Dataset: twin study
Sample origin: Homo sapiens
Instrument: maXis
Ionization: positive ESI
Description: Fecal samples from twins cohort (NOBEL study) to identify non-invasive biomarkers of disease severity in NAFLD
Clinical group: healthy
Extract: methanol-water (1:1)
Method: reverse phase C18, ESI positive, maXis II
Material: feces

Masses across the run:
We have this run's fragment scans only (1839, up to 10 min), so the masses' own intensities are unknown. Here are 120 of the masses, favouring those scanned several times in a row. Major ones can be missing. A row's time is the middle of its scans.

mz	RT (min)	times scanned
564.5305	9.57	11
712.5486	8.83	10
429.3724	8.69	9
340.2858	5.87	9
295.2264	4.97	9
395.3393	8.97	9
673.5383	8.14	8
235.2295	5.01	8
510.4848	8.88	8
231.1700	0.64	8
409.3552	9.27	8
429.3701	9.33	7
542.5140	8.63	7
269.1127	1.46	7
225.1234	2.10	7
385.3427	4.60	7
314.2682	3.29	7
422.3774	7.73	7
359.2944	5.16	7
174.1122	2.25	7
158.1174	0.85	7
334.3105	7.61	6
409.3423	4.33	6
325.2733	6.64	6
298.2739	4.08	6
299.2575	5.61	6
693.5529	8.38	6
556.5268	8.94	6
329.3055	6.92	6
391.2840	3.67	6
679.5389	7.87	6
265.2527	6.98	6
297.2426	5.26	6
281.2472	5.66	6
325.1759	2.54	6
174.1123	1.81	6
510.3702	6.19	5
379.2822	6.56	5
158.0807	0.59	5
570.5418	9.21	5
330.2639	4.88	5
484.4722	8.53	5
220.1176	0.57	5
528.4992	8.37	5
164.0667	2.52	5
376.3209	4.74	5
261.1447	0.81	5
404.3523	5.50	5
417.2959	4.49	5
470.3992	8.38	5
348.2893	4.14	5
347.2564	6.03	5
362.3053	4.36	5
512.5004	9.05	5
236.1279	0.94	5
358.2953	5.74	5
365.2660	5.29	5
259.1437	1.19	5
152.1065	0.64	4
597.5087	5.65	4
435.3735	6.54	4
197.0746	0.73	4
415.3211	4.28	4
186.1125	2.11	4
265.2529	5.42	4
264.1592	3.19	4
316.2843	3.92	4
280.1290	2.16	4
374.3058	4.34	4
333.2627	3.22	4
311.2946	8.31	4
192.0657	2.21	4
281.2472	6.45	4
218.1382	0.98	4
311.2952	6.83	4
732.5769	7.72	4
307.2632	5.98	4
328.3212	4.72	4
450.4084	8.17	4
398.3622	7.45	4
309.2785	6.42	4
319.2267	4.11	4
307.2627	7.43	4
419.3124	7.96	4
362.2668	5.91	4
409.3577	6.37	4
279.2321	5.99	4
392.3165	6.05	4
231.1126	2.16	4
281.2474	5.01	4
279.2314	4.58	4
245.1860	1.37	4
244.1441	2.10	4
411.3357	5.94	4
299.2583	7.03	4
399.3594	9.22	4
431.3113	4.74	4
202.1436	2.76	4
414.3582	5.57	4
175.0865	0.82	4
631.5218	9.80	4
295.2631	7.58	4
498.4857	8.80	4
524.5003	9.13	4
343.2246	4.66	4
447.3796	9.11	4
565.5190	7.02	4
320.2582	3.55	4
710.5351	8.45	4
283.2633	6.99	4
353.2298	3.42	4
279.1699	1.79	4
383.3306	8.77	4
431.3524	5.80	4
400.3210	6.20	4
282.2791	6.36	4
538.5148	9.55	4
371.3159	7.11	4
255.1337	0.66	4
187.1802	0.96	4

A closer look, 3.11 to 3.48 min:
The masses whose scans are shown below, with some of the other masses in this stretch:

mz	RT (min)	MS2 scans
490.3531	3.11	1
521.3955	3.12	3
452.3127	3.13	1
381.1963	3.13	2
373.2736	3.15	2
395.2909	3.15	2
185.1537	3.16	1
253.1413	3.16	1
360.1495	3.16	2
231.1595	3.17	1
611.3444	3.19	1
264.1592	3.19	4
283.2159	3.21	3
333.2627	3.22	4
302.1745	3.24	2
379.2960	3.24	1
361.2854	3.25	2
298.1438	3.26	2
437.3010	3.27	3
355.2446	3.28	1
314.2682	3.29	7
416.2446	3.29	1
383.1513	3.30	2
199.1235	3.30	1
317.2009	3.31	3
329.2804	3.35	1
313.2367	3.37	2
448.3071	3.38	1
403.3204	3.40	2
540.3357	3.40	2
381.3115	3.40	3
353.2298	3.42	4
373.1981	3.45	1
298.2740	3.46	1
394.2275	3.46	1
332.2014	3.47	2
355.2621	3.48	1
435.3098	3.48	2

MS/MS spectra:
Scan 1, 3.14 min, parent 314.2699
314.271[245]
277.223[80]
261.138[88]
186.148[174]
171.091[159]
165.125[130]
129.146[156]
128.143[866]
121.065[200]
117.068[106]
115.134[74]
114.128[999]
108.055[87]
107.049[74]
Best ion formula, uncertain: C18H36NO3+.
Fragment ions: 107.049 = C7H7O+ | 114.128 = C7H16N+ | 121.065 = C8H9O+ | 128.143 = C8H18N+ | 186.148 = C10H20NO2+ | 314.271 = C18H36NO3+ precursor

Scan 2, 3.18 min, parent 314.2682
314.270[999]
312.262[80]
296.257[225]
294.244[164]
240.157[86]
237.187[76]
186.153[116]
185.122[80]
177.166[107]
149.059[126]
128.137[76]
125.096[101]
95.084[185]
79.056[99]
Ion formula C18H36NO3+; adduct and structure open.

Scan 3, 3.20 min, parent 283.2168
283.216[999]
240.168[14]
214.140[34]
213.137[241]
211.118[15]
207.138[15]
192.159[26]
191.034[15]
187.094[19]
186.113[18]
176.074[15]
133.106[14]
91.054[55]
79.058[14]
Likely formula C19H26N2 ([M+H]+, ion C19H27N2+).
Fragment ions: 91.054 = C7H7+ | 213.137 = C14H17N2+ | 283.216 = C19H27N2+ precursor

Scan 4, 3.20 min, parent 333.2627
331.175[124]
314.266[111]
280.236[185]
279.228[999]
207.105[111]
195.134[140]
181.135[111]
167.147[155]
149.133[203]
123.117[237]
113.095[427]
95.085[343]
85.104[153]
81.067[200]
Ion formula C18H37O5+; adduct and structure open. A better scan would help confirm this.

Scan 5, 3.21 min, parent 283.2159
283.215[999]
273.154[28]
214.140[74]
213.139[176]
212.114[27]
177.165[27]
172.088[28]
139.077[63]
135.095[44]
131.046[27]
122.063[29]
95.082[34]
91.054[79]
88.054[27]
Best ion formula, uncertain: C19H27N2+. A better scan would help confirm this.

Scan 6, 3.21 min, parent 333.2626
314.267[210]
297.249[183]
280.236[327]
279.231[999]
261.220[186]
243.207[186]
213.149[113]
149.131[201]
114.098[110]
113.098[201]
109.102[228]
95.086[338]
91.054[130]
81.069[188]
Best ion formula, uncertain: C18H37O5+. Likely class: Fatty Acyls.
Fragment ions: 81.069 = C6H9+ | 91.054 = C7H7+ | 95.086 = C7H11+ | 109.102 = C8H13+ | 149.131 = C11H17+ | 261.220 = C18H29O+ | 279.231 = C18H31O2+
Chance of each structure for C18H36O5 [M+H]+: Isophloionolic acid, O=C(O)CCCCCCCC(O)C(O)CCCCCCCCO: 0.07 | 9,10,13-trihydroxystearic acid, CCCCCC(O)CCC(O)C(O)CCCCCCCC(=O)O: 0.04 | 9,10,12-trihydroxyoctadecanoic acid, CCCCCCC(O)CC(O)C(O)CCCCCCCC(=O)O: 0.04 | not listed: 0.85

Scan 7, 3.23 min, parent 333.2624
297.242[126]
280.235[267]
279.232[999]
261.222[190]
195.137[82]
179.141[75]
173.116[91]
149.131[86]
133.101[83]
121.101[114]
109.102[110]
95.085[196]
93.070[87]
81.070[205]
Likely formula C18H36O5 ([M+H]+, ion C18H37O5+). Likely class: Fatty Acyls.
Fragment ions: 81.070 = C6H9+ | 93.070 = C7H9+ | 95.085 = C7H11+ | 121.101 = C9H13+ | 133.101 = C10H13+ | 149.131 = C11H17+ | 173.116 = C9H17O3+ | 261.222 = C18H29O+ | 279.232 = C18H31O2+ | 297.242 = C18H33O3+

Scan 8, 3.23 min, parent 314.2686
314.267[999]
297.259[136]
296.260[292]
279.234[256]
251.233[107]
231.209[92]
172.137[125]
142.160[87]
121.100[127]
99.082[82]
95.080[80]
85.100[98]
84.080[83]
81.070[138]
Ion formula C18H36NO3+; adduct and structure open.

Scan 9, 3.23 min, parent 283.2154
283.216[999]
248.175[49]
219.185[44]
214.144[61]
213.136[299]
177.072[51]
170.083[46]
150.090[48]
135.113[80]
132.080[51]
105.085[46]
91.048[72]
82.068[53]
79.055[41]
Best ion formula, uncertain: C19H27N2+. A better scan would help confirm this.

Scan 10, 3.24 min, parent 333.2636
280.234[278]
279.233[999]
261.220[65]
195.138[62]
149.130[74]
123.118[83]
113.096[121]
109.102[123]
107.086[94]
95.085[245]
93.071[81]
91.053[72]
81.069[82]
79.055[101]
Likely formula C18H36O5 ([M+H]+, ion C18H37O5+). A better scan would help confirm this.
Fragment ions: 79.055 = C6H7+ | 81.069 = C6H9+ | 91.053 = C7H7+ | 93.071 = C7H9+ | 95.085 = C7H11+ | 107.086 = C8H11+ | 109.102 = C8H13+ | 113.096 = C7H13O+ | 261.220 = C18H29O+ | 279.233 = C18H31O2+

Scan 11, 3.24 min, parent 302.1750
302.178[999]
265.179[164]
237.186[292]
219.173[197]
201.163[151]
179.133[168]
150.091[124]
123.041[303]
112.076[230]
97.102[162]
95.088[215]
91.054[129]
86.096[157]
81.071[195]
Low-mass fragments fit 97.102 C7H13+, 91.054 C7H7+, 86.096 C5H12N+. Commonly read as 91.054 (benzyl or tropylium), 86.096 (leucine or isoleucine immonium), though other structures fit. Formula: undetermined. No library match.

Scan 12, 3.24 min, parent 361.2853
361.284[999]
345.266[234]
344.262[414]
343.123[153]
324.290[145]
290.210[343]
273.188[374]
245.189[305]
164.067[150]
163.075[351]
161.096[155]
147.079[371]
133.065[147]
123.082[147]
Best ion formula, uncertain: C22H37N2O2+. This ion alone may not settle the call.

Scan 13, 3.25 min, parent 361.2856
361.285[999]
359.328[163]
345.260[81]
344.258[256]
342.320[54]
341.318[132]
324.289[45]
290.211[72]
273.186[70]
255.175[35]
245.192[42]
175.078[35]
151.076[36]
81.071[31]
Precursor loses NH3 to 344.258. Low-mass fragments fit 151.076 C9H11O2+. Formula: undetermined. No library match.

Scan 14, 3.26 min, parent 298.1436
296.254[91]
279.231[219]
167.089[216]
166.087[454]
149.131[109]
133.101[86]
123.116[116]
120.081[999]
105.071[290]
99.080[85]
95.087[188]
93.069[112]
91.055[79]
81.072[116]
Likely formula C18H19NO3 ([M+H]+, ion C18H20NO3+).
Fragment ions: 91.055 = C7H7+ | 93.069 = C7H9+ | 99.080 = C6H11O+ | 120.081 = C8H10N+ | 123.116 = C9H15+ | 133.101 = C10H13+ | 166.087 = C9H12NO2+
Chance of each structure for C18H19NO3 [M+H]+: 3-phenyl-2-(3-phenylpropanoylamino)propanoic acid, O=C(CCc1ccccc1)NC(Cc1ccccc1)C(=O)O: 0.10 | not listed: 0.90

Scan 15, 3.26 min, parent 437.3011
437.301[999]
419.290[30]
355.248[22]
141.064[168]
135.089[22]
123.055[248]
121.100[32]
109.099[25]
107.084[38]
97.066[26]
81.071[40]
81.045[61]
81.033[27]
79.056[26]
Best ion formula, uncertain: C27H42NaO3+. This ion alone may not settle the call.

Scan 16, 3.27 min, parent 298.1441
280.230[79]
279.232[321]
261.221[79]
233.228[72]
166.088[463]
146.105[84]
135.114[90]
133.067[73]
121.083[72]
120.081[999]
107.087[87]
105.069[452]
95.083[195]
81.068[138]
Likely formula C18H19NO3 ([M+H]+, ion C18H20NO3+).
Fragment ions: 105.069 = C8H9+ | 120.081 = C8H10N+
Chance of each structure for C18H19NO3 [M+H]+: 3-phenyl-2-(3-phenylpropanoylamino)propanoic acid, O=C(CCc1ccccc1)NC(Cc1ccccc1)C(=O)O: 0.14 | not listed: 0.86

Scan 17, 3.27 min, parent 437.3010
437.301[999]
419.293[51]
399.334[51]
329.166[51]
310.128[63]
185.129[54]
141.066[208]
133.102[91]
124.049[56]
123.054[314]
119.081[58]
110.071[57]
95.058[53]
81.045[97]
Best ion formula, uncertain: C27H42NaO3+. This ion alone may not settle the call.

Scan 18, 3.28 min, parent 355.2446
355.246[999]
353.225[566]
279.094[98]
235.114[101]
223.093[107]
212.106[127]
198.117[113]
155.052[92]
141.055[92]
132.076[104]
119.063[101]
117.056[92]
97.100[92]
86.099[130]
Elutes with scan 7, and the two masses fit one molecule, C18H36O5, as [M+H]+ there and [M+Na]+ here. Without that clue: Low-mass fragments fit 141.055 C7H9O3+, 97.100 C7H13+. Formula: undetermined. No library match.

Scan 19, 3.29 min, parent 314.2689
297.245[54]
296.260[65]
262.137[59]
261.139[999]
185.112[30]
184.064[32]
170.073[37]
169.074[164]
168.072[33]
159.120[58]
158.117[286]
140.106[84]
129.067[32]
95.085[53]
Ion formula C18H36NO3+; adduct and structure open. Some main peaks are unassigned, so the spectrum may be mixed.

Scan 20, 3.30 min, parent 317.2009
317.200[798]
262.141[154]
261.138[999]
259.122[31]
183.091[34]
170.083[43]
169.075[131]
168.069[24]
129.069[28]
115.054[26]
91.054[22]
Ion formula C22H25N2+; adduct and structure open.
Fragment ions: 169.075 = C11H9N2+ | 261.138 = C18H17N2+ | 317.200 = C22H25N2+ precursor

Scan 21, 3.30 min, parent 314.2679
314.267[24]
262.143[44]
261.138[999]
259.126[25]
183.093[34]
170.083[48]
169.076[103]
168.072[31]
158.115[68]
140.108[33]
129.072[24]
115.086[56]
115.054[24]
Ion formula C18H36NO3+; adduct and structure open. A better scan would help confirm this. Some main peaks are unassigned, so the spectrum may be mixed.

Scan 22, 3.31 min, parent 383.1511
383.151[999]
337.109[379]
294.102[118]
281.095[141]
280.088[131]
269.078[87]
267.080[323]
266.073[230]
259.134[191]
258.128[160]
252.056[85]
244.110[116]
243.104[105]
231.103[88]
Likely formula C22H23ClN2O2 ([M+H]+, ion C22H24ClN2O2+).
Fragment ions: 243.104 = C18H13N+• | 252.056 = C16H11ClN+ | 258.128 = C19H16N+ | 266.073 = C17H13ClN+ | 267.080 = C17H14ClN+• | 280.088 = C18H15ClN+ | 281.095 = C18H16ClN+• | 294.102 = C19H17ClN+ | 337.109 = C20H18ClN2O+ | 383.151 = C22H24ClN2O2+ precursor

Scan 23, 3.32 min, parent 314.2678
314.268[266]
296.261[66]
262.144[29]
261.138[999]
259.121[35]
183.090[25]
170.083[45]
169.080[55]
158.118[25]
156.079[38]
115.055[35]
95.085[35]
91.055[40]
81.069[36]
Ion formula C18H36NO3+; adduct and structure open. A better scan would help confirm this. Some main peaks are unassigned, so the spectrum may be mixed.

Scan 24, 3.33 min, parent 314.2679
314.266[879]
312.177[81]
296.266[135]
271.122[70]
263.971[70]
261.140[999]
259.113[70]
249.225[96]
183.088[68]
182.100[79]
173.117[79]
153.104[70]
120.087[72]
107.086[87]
Best ion formula, uncertain: C18H36NO3+. Some main peaks are unassigned, so the spectrum may be mixed.

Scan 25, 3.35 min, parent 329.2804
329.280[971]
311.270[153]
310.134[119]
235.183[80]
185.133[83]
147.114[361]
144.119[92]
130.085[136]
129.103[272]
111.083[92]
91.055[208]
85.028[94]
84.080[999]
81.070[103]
Ion formula C18H37N2O3+; adduct and structure open.
Fragment ions: 81.070 = C6H9+ | 84.080 = C5H10N+ | 85.028 = C4H5O2+ | 130.085 = C6H12NO2+ | 311.270 = C18H35N2O2+ | 329.280 = C18H37N2O3+ precursor
Chance of each structure for C18H36N2O3 [M+H]+: Lauroyl Lysine, CCCCCCCCCCCC(=O)NCCCCC(N)C(=O)O: 0.14 | Lys-C12:0, CCCCCCCCCCCC(=O)NC(CCCCN)C(=O)O: 0.10 | not listed: 0.76

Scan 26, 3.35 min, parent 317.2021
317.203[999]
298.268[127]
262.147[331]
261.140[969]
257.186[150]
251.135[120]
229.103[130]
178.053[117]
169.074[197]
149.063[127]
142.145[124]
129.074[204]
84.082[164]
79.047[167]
Precursor loses C4H8 to 261.140. Candidate ion formulas, none certain: C22H25N2+ 0.18. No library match.

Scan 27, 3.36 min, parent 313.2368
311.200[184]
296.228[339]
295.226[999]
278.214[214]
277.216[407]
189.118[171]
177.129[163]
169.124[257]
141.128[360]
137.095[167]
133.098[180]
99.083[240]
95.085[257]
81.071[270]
Ion formula C18H33O4+; adduct and structure open. Some main peaks are unassigned, so the spectrum may be mixed.

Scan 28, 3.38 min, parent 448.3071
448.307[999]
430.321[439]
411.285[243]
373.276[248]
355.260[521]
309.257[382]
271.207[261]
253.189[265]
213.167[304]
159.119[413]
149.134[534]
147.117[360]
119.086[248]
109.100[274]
Best ion formula, uncertain: C26H42NO5+. A better scan would help confirm this.

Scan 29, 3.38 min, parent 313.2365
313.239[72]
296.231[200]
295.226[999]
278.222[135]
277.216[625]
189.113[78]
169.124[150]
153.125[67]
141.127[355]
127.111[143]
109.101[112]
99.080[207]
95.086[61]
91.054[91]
Ion formula C18H33O4+; adduct and structure open.
Fragment ions: 91.054 = C7H7+ | 95.086 = C7H11+ | 99.080 = C6H11O+ | 109.101 = C8H13+ | 127.111 = C8H15O+ | 141.127 = C9H17O+ | 189.113 = C9H17O4+ | 277.216 = C18H29O2+ | 295.226 = C18H31O3+ | 313.239 = C18H33O4+ precursor

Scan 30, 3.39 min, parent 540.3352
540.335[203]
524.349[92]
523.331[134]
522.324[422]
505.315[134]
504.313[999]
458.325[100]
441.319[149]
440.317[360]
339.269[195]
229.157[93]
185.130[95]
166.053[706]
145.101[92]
Likely formula C29H49NO6S ([M+H]+, ion C29H50NO6S+). Likely class: Steroids and steroid derivatives.
Fragment ions: 145.101 = C11H13+ | 166.053 = C5H12NO3S+ | 229.157 = C16H21O+ | 458.325 = C28H44NO4+ | 504.313 = C29H46NO4S+ | 522.324 = C29H48NO5S+ | 523.331 = C29H49NO5S+• | 540.335 = C29H50NO6S+ precursor
Chance of each structure for C29H49NO6S [M+H]+: CC(CCC(=O)NC(CCS(C)=O)C(=O)O)C1CCC2C3CCC4CC(O)CCC4(C)C3CC(O)C12C (in silico): 0.19 | not listed: 0.81

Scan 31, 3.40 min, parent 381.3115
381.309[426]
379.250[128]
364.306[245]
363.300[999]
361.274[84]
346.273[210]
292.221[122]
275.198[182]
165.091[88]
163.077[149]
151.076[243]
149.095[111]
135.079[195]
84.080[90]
Best ion formula, uncertain: C22H41N2O3+.
Fragment ions: 84.080 = C5H10N+ | 149.095 = C10H13O+ | 151.076 = C9H11O2+ | 165.091 = C10H13O2+ | 346.273 = C22H36NO2+ | 363.300 = C22H39N2O2+ | 364.306 = C22H40N2O2+•

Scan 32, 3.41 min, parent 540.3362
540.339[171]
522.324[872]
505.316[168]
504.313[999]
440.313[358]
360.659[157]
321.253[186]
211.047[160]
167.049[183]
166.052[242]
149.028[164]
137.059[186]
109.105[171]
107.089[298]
Best ion formula, uncertain: C29H50NO6S+.
Fragment ions: 137.059 = C8H9O2+ | 166.052 = C5H12NO3S+ | 167.049 = C12H7O+ | 211.047 = C9H9NO5+• | 440.313 = C28H42NO3+ | 504.313 = C29H46NO4S+ | 522.324 = C29H48NO5S+ | 540.339 = C29H50NO6S+ precursor
Chance of each structure for C29H49NO6S [M+H]+: CC(CCC(=O)N1CCCC(S(=O)(=O)O)C1)C1CCC2C3CCC4CC(O)CCC4(C)C3CC(O)C12C: 0.09 | CC(CCC(=O)N1CCCC1CS(=O)(=O)O)C1CCC2C3CCC4CC(O)CCC4(C)C3CC(O)C12C: 0.06 | CC(CCC(=O)N1CCC(S(=O)(=O)O)CC1)C1CCC2C3CCC4CC(O)CCC4(C)C3CC(O)C12C: 0.05 | not listed: 0.80

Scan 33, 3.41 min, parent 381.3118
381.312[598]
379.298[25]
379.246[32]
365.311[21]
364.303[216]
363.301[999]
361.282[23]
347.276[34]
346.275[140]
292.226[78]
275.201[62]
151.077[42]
Best ion formula, uncertain: C22H41N2O3+.
Fragment ions: 292.226 = C18H30NO2+ | 346.275 = C22H36NO2+ | 363.301 = C22H39N2O2+ | 381.312 = C22H41N2O3+ precursor

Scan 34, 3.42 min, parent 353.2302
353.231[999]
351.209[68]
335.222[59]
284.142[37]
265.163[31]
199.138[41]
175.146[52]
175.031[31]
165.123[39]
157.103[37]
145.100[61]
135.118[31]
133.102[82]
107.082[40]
Best ion formula, uncertain: C20H33O5+. A better scan would help confirm this.

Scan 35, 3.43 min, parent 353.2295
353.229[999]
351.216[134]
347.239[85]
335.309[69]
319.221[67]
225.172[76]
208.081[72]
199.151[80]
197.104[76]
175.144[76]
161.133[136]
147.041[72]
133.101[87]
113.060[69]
Best ion formula, uncertain: C20H33O5+. A better scan would help confirm this.

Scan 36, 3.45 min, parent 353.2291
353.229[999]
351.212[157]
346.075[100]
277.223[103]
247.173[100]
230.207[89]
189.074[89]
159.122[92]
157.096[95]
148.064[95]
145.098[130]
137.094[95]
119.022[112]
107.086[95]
Best ion formula, uncertain: C20H33O5+. A better scan would help confirm this.

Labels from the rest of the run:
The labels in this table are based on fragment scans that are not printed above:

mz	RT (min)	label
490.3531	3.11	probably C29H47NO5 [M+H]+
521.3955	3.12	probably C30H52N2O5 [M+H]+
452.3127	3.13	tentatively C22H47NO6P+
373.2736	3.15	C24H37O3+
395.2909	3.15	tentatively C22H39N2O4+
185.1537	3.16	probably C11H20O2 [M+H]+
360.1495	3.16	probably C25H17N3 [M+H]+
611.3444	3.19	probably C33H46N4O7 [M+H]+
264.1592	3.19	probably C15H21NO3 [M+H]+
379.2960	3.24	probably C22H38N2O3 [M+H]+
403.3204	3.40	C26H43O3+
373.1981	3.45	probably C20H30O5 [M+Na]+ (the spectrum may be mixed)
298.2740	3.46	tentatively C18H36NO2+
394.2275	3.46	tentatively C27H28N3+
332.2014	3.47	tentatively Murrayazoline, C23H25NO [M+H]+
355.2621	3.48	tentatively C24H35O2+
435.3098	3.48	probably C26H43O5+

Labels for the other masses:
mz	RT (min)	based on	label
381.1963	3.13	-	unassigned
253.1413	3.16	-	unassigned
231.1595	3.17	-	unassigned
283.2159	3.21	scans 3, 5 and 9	probably C19H26N2 [M+H]+
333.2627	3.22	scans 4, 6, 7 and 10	probably C18H36O5 [M+H]+
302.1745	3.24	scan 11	unassigned
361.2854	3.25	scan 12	tentatively C22H37N2O2+
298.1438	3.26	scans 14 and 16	probably C18H19NO3 [M+H]+
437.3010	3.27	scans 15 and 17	tentatively C27H42NaO3+
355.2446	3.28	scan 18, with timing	probably [M+Na]+ of the molecule that gives 333.2627 (C18H36O5)
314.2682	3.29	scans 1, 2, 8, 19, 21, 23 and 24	tentatively C18H36NO3+
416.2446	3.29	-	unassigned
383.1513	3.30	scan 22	probably C22H23ClN2O2 [M+H]+
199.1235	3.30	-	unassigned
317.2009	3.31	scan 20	C22H25N2+
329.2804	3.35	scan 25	C18H37N2O3+
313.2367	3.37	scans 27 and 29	probably C18H33O4+ (the spectrum may be mixed)
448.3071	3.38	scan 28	tentatively C26H42NO5+
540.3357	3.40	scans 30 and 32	probably C29H49NO6S [M+H]+
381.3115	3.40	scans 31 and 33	tentatively C22H41N2O3+
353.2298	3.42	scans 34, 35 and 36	tentatively C20H33O5+

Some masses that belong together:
- At 3.22 min, 2 masses probably come from one molecule, C18H36O5: 333.2627 [M+H]+ and 355.2446 [M+Na]+.